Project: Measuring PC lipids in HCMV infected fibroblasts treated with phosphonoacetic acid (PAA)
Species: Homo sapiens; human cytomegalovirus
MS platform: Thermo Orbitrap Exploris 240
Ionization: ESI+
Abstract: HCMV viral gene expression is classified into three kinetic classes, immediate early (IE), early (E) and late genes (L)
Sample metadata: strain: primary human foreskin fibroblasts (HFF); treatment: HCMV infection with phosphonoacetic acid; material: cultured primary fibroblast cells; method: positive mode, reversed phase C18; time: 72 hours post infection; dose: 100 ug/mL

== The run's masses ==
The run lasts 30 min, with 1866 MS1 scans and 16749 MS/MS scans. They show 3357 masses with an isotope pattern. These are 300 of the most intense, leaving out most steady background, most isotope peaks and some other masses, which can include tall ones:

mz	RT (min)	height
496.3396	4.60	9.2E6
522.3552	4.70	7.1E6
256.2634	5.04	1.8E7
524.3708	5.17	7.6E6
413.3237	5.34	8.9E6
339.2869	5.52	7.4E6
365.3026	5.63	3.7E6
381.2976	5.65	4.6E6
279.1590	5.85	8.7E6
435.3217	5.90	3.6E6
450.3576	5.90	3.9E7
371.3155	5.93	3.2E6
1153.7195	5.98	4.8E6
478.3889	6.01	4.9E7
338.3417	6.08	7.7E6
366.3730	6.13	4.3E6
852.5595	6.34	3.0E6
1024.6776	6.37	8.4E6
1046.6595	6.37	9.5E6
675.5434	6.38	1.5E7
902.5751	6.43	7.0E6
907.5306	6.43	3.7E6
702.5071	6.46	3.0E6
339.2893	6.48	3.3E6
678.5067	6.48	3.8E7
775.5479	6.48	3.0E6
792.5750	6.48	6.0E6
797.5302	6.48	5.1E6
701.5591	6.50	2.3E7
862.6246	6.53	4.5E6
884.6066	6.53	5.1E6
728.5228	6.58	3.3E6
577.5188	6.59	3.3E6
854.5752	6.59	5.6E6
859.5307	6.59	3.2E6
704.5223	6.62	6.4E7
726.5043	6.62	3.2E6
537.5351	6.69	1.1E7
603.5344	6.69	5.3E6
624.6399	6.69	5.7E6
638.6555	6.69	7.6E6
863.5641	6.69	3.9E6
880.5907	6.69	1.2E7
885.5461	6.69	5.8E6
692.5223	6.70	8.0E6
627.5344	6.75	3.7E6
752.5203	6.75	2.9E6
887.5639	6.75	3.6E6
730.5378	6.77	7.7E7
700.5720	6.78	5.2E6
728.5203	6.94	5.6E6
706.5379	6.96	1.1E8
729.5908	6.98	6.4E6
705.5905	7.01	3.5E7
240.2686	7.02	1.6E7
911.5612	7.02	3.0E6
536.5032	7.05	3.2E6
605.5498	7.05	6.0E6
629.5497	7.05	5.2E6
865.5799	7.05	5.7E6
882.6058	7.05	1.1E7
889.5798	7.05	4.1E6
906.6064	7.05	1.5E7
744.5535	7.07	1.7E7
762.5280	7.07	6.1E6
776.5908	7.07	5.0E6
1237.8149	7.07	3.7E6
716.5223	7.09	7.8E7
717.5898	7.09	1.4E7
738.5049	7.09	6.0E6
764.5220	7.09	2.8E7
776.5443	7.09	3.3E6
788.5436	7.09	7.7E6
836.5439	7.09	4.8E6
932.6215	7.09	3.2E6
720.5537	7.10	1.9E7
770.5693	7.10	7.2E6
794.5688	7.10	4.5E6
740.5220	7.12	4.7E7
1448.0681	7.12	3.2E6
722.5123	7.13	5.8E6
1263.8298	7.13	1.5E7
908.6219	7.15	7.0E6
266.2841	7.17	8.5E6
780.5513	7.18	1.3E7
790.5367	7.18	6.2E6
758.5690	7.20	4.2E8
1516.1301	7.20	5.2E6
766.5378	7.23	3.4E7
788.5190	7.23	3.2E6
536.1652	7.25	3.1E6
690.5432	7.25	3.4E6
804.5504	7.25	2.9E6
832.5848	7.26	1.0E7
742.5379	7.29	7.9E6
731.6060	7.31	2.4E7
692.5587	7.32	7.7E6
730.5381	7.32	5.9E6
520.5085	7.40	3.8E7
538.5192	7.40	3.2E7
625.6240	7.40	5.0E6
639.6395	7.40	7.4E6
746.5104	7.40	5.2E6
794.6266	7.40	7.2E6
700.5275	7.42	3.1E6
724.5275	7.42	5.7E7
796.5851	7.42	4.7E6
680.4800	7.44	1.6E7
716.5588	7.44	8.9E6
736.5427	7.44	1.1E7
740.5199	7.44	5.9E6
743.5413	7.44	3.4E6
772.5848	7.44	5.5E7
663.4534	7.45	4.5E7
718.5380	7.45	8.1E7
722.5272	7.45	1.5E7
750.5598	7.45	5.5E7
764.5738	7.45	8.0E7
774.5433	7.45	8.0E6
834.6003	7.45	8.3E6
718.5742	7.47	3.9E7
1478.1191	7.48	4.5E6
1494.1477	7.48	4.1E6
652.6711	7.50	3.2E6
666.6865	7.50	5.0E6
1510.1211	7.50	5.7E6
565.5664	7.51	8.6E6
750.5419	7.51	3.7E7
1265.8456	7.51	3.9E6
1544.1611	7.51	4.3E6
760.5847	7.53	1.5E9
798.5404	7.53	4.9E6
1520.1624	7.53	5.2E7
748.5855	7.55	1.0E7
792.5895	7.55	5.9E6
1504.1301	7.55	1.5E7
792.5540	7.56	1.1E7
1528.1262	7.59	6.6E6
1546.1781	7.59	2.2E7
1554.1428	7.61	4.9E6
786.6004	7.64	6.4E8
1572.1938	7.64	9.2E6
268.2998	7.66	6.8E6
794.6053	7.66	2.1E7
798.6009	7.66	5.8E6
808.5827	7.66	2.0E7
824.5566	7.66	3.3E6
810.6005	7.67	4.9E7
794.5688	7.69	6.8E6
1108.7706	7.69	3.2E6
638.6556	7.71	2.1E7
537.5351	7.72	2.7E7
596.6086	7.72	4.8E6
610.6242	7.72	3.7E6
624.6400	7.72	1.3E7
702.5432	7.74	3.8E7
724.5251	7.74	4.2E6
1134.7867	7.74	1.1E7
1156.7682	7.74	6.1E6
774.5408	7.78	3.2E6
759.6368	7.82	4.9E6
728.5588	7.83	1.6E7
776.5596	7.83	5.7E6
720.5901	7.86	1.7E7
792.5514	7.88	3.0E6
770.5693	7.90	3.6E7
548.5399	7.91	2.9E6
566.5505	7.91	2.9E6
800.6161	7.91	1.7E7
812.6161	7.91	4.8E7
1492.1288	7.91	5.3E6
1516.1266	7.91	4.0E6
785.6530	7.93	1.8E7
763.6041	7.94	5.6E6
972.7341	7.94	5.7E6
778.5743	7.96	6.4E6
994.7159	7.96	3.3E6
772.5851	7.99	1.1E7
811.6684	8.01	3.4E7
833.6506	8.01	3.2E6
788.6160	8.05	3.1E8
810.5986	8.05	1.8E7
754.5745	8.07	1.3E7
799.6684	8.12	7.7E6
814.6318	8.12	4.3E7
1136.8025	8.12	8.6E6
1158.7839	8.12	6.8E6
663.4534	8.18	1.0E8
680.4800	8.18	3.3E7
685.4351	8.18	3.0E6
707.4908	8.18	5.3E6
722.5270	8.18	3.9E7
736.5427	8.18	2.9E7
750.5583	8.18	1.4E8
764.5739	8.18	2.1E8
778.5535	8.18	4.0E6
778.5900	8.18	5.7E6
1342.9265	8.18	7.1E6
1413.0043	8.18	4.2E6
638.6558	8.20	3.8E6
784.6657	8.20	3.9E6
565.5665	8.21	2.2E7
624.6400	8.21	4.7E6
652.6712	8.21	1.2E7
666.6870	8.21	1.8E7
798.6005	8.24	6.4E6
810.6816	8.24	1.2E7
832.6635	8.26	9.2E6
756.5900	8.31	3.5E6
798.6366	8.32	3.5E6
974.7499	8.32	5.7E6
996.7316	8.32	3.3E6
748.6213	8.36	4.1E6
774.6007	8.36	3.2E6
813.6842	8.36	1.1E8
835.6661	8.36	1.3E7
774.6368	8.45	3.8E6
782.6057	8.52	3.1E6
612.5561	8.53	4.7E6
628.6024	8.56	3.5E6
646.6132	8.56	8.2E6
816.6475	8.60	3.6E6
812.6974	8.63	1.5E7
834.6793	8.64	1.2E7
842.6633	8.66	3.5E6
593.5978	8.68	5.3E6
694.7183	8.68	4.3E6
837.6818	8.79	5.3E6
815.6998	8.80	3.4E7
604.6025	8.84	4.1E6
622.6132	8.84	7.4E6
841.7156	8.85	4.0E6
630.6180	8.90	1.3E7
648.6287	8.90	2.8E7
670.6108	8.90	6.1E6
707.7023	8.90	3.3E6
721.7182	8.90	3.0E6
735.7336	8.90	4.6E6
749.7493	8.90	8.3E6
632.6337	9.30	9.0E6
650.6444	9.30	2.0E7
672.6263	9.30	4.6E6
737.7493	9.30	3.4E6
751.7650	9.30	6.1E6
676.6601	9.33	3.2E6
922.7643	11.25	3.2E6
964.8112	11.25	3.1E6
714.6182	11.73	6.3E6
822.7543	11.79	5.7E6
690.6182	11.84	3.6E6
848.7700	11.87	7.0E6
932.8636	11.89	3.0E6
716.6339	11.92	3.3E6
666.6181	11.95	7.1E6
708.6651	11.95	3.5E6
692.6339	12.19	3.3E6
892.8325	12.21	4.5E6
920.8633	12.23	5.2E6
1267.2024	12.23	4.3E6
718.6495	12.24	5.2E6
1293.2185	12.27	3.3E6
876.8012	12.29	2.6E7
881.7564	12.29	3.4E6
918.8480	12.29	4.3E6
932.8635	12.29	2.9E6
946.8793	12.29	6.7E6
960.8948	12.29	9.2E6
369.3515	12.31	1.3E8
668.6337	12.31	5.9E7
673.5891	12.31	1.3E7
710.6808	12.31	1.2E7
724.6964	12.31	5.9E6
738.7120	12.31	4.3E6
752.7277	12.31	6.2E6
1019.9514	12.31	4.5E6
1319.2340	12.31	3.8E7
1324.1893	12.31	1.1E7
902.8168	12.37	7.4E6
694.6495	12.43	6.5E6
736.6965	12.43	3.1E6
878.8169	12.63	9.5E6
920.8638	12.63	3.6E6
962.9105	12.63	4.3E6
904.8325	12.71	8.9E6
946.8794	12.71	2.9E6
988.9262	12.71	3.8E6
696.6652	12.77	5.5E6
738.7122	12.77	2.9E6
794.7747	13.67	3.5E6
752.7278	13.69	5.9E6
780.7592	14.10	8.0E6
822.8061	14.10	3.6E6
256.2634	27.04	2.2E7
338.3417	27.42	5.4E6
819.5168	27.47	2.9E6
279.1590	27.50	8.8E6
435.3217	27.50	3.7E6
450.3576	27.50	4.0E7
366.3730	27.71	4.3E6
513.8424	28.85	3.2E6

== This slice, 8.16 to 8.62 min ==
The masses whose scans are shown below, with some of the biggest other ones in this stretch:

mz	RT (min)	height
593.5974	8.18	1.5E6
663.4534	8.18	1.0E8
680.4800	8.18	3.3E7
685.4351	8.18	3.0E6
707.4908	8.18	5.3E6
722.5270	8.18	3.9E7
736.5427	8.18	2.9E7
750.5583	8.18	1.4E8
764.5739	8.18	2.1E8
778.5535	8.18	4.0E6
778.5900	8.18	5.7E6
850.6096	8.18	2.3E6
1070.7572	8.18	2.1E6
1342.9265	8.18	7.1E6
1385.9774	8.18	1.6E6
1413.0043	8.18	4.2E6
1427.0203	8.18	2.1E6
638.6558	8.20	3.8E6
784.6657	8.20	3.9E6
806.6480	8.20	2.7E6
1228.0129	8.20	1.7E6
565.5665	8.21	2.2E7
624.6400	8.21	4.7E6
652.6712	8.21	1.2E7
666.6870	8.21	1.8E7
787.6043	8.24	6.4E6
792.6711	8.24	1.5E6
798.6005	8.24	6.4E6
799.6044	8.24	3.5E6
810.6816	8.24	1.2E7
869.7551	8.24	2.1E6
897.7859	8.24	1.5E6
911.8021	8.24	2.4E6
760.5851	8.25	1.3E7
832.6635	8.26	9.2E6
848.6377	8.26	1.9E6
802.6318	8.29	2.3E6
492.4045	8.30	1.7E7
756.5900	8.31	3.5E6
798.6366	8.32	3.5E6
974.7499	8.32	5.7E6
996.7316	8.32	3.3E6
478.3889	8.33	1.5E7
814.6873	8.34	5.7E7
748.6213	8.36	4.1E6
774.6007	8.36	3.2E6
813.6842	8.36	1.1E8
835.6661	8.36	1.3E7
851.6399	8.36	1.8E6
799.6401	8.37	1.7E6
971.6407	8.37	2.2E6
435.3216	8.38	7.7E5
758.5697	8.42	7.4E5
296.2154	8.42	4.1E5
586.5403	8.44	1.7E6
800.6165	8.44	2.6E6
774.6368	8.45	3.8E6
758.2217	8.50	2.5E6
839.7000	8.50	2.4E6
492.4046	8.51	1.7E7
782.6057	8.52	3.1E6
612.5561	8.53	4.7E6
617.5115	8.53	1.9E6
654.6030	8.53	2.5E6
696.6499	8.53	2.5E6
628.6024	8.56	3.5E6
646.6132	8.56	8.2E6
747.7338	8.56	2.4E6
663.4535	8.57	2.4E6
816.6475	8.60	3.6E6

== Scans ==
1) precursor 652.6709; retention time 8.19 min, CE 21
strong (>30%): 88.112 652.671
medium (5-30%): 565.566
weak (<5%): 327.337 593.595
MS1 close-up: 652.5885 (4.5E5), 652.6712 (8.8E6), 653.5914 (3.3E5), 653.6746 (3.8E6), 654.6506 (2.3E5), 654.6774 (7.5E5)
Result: Ranked ion formulas (unconfirmed): C41H86N3O2+, score 0.68. Under C41H86N3O2+: fragments: 565.566 C36H73N2O2+, 88.112 C5H14N+.

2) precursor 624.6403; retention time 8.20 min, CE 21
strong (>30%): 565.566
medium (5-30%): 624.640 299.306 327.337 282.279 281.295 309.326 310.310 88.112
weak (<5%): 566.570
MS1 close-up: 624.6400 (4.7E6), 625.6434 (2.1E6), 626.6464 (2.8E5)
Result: Neutral losses: C3H9N to 565.566. Ranked ion formulas (unconfirmed): C39H82N3O2+, score 0.58. Under C39H82N3O2+: fragments: 565.566 C36H73N2O2+, 327.337 C20H43N2O+, 310.310 C20H40NO+, 309.326 C20H41N2+, 299.306 C18H39N2O+, 282.279 C18H36NO+, 281.295 C18H37N2+, 88.112 C5H14N+.

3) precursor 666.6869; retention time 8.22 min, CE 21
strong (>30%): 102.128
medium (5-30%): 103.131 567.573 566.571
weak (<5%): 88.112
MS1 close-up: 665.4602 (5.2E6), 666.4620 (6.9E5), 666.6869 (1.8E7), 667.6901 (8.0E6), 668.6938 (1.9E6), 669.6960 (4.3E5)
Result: Ranked ion formulas (unconfirmed): C42H88N3O2+, score 0.17.

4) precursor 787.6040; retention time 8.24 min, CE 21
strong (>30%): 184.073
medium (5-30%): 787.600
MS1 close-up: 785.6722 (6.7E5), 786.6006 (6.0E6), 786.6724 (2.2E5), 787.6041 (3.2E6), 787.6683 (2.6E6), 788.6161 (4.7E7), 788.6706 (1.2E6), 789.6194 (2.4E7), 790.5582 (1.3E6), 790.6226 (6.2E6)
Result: The ion is C44H85NO8P+. The selected precursor is its M+1 isotope peak.

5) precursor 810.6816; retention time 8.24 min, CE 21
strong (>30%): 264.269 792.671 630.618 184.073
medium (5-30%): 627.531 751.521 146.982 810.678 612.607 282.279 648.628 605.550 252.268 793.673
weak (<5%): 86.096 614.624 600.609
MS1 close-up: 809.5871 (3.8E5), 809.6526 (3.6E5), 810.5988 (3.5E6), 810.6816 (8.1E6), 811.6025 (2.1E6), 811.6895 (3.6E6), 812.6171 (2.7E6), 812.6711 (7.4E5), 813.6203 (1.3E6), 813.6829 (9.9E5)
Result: The fragments point to hexosylceramide: HexCer 18:1;O2/24:1, C48H91NO8, [M+H]+. Double-bond positions are not determined.
Assigned peaks: 810.678 C48H92NO8+ (precursor) | 792.671 C48H90NO7+ | 648.628 C42H82NO3+ | 630.618 C42H80NO2+ | 614.624 C42H80NO+ | 612.607 C42H78NO+ | 605.550 C39H73O4+ | 282.279 C18H36NO+ | 264.269 C18H34N+ | 252.268 C17H34N+

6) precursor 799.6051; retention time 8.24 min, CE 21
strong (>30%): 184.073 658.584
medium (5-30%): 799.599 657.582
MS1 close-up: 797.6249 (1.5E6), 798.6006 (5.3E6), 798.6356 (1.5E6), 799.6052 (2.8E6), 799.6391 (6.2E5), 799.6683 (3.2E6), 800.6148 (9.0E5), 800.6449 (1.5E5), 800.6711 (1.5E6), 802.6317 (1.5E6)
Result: The ion is C45H85NO8P+. The selected precursor is its M+1 isotope peak. The spectrum may be mixed.

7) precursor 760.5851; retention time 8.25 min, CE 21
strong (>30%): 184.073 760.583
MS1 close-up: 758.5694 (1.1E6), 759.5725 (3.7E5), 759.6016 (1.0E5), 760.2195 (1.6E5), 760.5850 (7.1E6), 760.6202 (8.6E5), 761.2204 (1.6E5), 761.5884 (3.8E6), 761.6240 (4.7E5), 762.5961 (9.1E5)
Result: C42H83NO8P+; most likely C42H82NO8P as [M+H]+. No structure assigned.
Assigned peaks: 760.583 C42H83NO8P+ (precursor) | 184.073 C5H15NO4P+

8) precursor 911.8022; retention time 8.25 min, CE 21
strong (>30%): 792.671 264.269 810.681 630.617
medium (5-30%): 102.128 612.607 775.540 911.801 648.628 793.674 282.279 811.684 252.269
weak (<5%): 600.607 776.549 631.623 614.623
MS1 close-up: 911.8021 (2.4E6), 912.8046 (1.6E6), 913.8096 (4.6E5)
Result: Best ion formula, uncertain: C54H107N2O8+.
Assigned peaks: 911.801 C54H107N2O8+ (precursor) | 810.681 C48H92NO8+ | 648.628 C42H82NO3+ | 630.617 C42H80NO2+ | 614.623 C42H80NO+ | 600.607 C41H78NO+ | 282.279 C18H36NO+ | 264.269 C18H34N+ | 252.269 C17H34N+ | 102.128 C6H16N+

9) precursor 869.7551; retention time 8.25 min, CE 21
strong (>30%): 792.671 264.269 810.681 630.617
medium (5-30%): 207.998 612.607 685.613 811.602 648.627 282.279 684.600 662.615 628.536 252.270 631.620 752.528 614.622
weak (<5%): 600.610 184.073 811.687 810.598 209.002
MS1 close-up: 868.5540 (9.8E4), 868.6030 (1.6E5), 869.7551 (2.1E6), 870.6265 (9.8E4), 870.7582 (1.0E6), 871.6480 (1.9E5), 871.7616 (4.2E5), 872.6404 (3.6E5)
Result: Likely the lipid HexCer 45:2;O2 (C51H97NO8, [M+NH4]+).
Assigned peaks: 810.681 C48H92NO8+ | 792.671 C48H90NO7+ | 648.627 C42H82NO3+ | 630.617 C42H80NO2+ | 614.622 C42H80NO+ | 282.279 C18H36NO+ | 264.269 C18H34N+

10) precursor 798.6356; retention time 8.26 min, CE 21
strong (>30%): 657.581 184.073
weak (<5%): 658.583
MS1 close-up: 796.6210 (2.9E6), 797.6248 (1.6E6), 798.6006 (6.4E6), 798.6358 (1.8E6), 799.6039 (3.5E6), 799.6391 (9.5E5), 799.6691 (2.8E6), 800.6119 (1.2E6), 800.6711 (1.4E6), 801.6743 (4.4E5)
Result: Best ion formula, uncertain: C46H89NO7P+. The spectrum may be mixed.
Assigned peaks: 657.581 C43H77O4+ | 184.073 C5H15NO4P+

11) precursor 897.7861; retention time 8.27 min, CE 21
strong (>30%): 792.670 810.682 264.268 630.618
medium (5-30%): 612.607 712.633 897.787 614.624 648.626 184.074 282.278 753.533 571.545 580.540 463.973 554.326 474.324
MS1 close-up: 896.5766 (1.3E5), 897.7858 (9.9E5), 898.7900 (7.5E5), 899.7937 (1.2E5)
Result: Best ion formula, uncertain: C53H105N2O8+.
Assigned peaks: 897.787 C53H105N2O8+ (precursor) | 810.682 C48H92NO8+ | 630.618 C42H80NO2+ | 614.624 C42H80NO+ | 282.278 C18H36NO+ | 264.268 C18H34N+

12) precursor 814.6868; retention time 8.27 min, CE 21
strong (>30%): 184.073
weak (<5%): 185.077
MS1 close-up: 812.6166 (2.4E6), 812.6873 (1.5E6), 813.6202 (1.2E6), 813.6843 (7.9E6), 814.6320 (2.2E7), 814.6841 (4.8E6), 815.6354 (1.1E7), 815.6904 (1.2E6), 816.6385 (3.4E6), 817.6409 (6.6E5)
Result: Likely the lipid SM 42:2;O2 (C47H93N2O6P, [M+H]+). The selected precursor is its M+1 isotope peak. The spectrum may be mixed.

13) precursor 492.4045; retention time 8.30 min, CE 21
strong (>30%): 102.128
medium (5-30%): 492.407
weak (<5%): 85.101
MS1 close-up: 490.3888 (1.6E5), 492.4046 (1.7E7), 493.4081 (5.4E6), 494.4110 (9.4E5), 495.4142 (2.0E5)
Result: Best ion formula, uncertain: C30H54NO4+. A better scan would help confirm this.
Assigned peaks: 492.407 C30H54NO4+ (precursor) | 85.101 C6H13+

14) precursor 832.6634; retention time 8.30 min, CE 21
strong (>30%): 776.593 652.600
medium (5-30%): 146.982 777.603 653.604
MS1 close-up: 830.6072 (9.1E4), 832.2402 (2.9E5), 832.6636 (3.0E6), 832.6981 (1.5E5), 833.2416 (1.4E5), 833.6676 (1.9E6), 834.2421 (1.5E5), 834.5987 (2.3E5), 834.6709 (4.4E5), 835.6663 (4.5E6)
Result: Comes out with scan 5, and the two masses fit one molecule, C48H91NO8, as [M+H]+ there and [M+Na]+ here. The ion is then C48H91NNaO8+.

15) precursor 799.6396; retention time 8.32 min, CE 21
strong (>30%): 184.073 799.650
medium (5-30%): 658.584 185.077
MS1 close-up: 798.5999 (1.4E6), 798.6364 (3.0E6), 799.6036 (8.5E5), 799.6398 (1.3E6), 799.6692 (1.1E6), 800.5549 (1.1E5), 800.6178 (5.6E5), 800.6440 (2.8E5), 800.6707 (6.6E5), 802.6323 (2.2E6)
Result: Lipid PC O-38:3 (C46H88NO7P, [M+H]+); chains and positions are not fixed. The selected precursor is its M+1 isotope peak. The spectrum may be mixed.

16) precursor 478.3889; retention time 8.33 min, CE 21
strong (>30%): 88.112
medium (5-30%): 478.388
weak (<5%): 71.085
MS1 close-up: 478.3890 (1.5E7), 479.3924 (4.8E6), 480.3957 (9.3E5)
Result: Best ion formula, uncertain: C29H52NO4+. Likely class: Steroids and steroid derivatives.
Assigned peaks: 478.388 C29H52NO4+ (precursor) | 88.112 C5H14N+ | 71.085 C5H11+

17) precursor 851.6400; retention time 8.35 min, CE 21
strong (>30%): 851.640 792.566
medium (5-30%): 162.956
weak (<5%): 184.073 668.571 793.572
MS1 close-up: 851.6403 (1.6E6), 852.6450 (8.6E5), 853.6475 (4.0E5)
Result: Likely the lipid SM 42:2;O2 (C47H93N2O6P, [M+K]+). Another ion of the same compound would help confirm this.
Assigned peaks: 851.640 C47H93KN2O6P+ (precursor) | 792.566 C44H84KNO6P+ | 162.956 C2H5KO4P+

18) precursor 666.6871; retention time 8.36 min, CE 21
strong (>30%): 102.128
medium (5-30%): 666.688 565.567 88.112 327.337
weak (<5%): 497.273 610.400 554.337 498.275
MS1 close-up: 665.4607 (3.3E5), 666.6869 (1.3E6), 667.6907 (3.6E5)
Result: Ranked ion formulas (unconfirmed): C42H88N3O2+, score 0.44.

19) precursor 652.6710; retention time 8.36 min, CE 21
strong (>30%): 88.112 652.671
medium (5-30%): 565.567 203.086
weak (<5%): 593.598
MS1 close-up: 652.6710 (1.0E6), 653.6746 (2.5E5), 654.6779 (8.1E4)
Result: Ranked ion formulas (unconfirmed): C41H86N3O2+, score 0.56. Under C41H86N3O2+: fragments: 565.567 C36H73N2O2+, 88.112 C5H14N+.

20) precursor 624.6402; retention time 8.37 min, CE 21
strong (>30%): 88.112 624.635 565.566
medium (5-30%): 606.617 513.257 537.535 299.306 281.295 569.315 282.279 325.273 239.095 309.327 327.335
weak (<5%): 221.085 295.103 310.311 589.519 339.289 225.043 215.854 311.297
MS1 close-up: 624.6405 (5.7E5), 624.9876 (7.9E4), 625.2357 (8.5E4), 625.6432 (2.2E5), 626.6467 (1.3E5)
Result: Neutral losses: C3H9N to 565.566. Ranked ion formulas (unconfirmed): C39H82N3O2+, score 0.28.

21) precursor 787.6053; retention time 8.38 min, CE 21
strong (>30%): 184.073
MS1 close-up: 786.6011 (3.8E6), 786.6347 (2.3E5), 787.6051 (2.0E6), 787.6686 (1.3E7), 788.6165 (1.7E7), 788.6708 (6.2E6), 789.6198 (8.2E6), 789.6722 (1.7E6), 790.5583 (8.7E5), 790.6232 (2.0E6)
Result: The ion is C44H85NO8P+. The selected precursor is its M+1 isotope peak. The spectrum may be mixed.

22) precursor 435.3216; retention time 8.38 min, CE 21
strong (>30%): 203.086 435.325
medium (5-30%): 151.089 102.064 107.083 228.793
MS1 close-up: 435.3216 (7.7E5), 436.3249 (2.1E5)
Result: Ranked ion formulas (unconfirmed): C25H43N2O4+, score 0.27.

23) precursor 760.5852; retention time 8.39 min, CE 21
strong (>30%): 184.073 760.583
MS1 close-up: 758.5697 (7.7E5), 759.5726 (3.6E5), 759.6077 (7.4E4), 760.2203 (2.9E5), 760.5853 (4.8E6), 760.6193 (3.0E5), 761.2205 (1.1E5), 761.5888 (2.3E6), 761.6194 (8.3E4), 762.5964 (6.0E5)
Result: C42H83NO8P+; most likely C42H82NO8P as [M+H]+. No structure assigned.
Assigned peaks: 760.583 C42H83NO8P+ (precursor) | 184.073 C5H15NO4P+

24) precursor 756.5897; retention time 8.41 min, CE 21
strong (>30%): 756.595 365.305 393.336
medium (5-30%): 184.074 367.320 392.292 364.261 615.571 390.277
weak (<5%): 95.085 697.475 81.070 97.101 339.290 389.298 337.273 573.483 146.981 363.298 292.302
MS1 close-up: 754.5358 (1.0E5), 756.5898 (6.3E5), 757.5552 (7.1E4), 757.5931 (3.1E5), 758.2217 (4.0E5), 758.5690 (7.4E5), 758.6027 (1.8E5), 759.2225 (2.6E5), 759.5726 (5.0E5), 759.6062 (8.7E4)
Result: Neutral losses: C2H8NO4P to 615.571.

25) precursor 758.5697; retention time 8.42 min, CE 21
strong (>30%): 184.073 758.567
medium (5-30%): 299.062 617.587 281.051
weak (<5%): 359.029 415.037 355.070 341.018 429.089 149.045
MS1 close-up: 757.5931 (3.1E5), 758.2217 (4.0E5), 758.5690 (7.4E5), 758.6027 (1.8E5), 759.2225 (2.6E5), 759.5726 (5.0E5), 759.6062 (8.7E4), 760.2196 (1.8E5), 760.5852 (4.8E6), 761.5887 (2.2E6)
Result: C42H81NO8P+; most likely C42H80NO8P as [M+H]+. No structure assigned. The spectrum may be mixed.
Assigned peaks: 758.567 C42H81NO8P+ (precursor) | 617.587 C41H77O3+ | 184.073 C5H15NO4P+

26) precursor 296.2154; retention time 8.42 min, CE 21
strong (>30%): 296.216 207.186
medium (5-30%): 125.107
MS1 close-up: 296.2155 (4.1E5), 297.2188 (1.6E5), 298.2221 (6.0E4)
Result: Best ion formula, uncertain: C16H30N3S+.
Assigned peaks: 296.216 C16H30N3S+ (precursor) | 207.186 C13H23N2+ | 125.107 C7H13N2+

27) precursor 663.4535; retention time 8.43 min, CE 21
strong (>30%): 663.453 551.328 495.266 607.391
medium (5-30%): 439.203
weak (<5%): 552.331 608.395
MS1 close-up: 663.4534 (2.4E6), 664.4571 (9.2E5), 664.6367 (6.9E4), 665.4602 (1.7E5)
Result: Likely Tris(2,4-di-tert-butylphenyl)phosphate, CC(C)(C)c1ccc(OP(=O)(Oc2ccc(C(C)(C)C)cc2C(C)(C)C)Oc2ccc(C(C)(C)C)cc2C(C)(C)C)c(C(C)(C)C)c1 (C42H63O4P, [M+H]+).
Assigned peaks: 663.453 C42H64O4P+ (precursor) | 607.391 C38H56O4P+ | 551.328 C34H48O4P+ | 495.266 C30H40O4P+ | 439.203 C26H32O4P+
Ranked candidates for C42H63O4P [M+H]+: Tris(2,4-di-tert-butylphenyl)phosphate, CC(C)(C)c1ccc(OP(=O)(Oc2ccc(C(C)(C)C)cc2C(C)(C)C)Oc2ccc(C(C)(C)C)cc2C(C)(C)C)c(C(C)(C)C)c1 (0.81) | something else (0.19)

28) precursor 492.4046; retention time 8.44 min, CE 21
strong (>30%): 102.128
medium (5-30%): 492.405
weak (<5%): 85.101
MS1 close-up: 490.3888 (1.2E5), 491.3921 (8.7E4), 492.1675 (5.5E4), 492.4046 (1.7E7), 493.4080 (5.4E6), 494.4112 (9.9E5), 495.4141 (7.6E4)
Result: Best ion formula, uncertain: C30H54NO4+.
Assigned peaks: 492.405 C30H54NO4+ (precursor) | 102.128 C6H16N+ | 85.101 C6H13+

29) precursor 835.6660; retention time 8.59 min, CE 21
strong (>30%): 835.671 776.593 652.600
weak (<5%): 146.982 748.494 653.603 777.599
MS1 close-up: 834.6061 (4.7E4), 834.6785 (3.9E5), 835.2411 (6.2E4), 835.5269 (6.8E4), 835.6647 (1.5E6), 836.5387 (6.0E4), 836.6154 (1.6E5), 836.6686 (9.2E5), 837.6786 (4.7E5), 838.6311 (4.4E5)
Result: This mass peaks at the same time as that of scan 17, and together they fit one molecule, C47H93N2O6P, as [M+K]+ there and [M+Na]+ here. SM 42:2;O2, C47H93N2O6P, [M+Na]+ (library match).
Assigned peaks: 835.671 C47H93N2NaO6P+ (precursor) | 776.593 C44H84NNaO6P+ | 652.600 C42H79NNaO2+

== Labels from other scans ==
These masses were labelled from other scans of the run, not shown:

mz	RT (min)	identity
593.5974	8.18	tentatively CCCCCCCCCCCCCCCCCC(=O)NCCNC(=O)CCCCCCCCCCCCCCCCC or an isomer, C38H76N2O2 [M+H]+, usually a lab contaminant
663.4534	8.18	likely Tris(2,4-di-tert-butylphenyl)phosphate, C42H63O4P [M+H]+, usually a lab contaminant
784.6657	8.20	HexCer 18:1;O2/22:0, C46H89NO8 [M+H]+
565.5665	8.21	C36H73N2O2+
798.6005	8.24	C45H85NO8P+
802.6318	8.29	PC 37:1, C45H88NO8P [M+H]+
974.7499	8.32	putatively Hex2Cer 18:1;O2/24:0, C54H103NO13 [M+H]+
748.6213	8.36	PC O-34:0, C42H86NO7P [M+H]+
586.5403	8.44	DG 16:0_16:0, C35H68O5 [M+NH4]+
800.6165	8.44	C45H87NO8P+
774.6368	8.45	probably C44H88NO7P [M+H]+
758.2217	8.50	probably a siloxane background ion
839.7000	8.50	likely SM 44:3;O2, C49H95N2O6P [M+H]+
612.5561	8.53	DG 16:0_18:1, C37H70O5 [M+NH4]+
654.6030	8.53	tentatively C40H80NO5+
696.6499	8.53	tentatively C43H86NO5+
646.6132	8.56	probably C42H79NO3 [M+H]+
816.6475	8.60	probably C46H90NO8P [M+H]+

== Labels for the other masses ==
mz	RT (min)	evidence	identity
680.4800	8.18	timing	probably [M+NH4]+ of the molecule that gives 663.4534 (likely Tris(2,4-di-tert-butylphenyl)phosphate), usually a lab contaminant
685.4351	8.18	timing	probably [M+Na]+ of the molecule that gives 663.4534 (likely Tris(2,4-di-tert-butylphenyl)phosphate), usually a lab contaminant
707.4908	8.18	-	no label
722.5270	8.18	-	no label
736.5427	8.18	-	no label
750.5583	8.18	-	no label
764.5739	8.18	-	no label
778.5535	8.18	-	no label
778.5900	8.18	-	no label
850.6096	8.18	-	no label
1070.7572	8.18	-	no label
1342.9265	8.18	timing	probably [2M+NH4]+ of the molecule that gives 663.4534 (likely Tris(2,4-di-tert-butylphenyl)phosphate), usually a lab contaminant
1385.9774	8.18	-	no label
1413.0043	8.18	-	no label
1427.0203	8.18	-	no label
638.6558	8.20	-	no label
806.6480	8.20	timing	probably [M+Na]+ of the molecule that gives 784.6657 (HexCer 18:1;O2/22:0)
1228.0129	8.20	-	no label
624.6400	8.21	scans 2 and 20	no label
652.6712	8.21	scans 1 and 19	no label
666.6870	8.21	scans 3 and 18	no label
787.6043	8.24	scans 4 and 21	perhaps an isotope peak of C44H85NO8P+
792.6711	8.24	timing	probably [M+H-H2O]+ of the molecule that gives 810.6816 (HexCer 18:1;O2/24:1)
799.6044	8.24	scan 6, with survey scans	probably an isotope peak of 798.6005
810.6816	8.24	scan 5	HexCer 18:1;O2/24:1, C48H91NO8 [M+H]+
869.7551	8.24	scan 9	likely HexCer 45:2;O2, C51H97NO8 [M+NH4]+
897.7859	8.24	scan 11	tentatively C53H105N2O8+
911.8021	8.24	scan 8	tentatively C54H107N2O8+
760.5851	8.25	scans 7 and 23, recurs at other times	probably C42H82NO8P [M+H]+ (perhaps background, or a peak's tail)
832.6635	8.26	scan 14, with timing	probably [M+Na]+ of the molecule that gives 810.6816 (HexCer 18:1;O2/24:1)
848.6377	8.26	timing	probably [M+K]+ of the molecule that gives 810.6816 (HexCer 18:1;O2/24:1)
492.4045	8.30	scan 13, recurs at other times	tentatively C30H54NO4+ (perhaps background, or a peak's tail)
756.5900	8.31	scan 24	no label
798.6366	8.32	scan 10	tentatively C46H89NO7P+ (the spectrum may be mixed)
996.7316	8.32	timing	probably [M+Na]+ of the molecule that gives 974.7499 (putatively Hex2Cer 18:1;O2/24:0)
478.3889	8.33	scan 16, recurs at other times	tentatively C29H52NO4+ (perhaps background, or a peak's tail)
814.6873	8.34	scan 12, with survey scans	probably an isotope peak of 813.6842
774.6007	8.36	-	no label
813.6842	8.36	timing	probably [M+H]+ of the molecule that gives 835.6661 (putatively SM 42:2;O2)
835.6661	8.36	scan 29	putatively SM 42:2;O2, C47H93N2O6P [M+Na]+
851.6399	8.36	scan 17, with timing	probably [M+K]+ of the molecule that gives 835.6661 (putatively SM 42:2;O2)
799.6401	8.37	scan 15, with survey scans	probably an isotope peak of 798.6366
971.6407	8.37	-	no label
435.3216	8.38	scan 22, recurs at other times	no label (perhaps background, or a peak's tail)
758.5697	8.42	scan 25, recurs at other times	probably C42H80NO8P [M+H]+ (the spectrum may be mixed) (perhaps background, or a peak's tail)
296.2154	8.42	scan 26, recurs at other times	tentatively C16H30N3S+ (perhaps background, or a peak's tail)
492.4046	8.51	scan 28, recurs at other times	tentatively C30H54NO4+ (perhaps background, or a peak's tail)
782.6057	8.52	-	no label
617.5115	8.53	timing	probably [M+Na]+ of the molecule that gives 612.5561 (DG 16:0_18:1)
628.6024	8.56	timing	probably [M+H-H2O]+ of the molecule that gives 646.6132 (C42H79NO3)
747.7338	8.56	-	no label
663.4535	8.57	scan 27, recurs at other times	likely Tris(2,4-di-tert-butylphenyl)phosphate, C42H63O4P [M+H]+, usually a lab contaminant (perhaps background, or a peak's tail)

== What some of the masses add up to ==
- At 8.18 min, 4 masses probably come from one molecule, likely Tris(2,4-di-tert-butylphenyl)phosphate (C42H63O4P), usually a lab contaminant: 663.4534 [M+H]+, 685.4351 [M+Na]+, 680.4800 [M+NH4]+ and 1342.9265 [2M+NH4]+.
- At 8.20 min, 2 masses probably come from one molecule, HexCer 18:1;O2/22:0 (C46H89NO8): 784.6657 [M+H]+ and 806.6480 [M+Na]+.
- At 8.24 min, 4 masses probably come from one molecule, HexCer 18:1;O2/24:1 (C48H91NO8): 810.6816 [M+H]+, 832.6635 [M+Na]+, 848.6377 [M+K]+ and 792.6711 [M+H-H2O]+.
- At 8.32 min, 2 masses probably come from one molecule, putatively Hex2Cer 18:1;O2/24:0 (C54H103NO13): 974.7499 [M+H]+ and 996.7316 [M+Na]+.
- At 8.36 min, 3 masses probably come from one molecule, putatively SM 42:2;O2 (C47H93N2O6P): 835.6661 [M+Na]+, 813.6842 [M+H]+ and 851.6399 [M+K]+.
- At 8.53 min, 2 masses probably come from one molecule, DG 16:0_18:1 (C37H70O5): 612.5561 [M+NH4]+ and 617.5115 [M+Na]+.
- At 8.56 min, 2 masses probably come from one molecule, C42H79NO3: 646.6132 [M+H]+ and 628.6024 [M+H-H2O]+.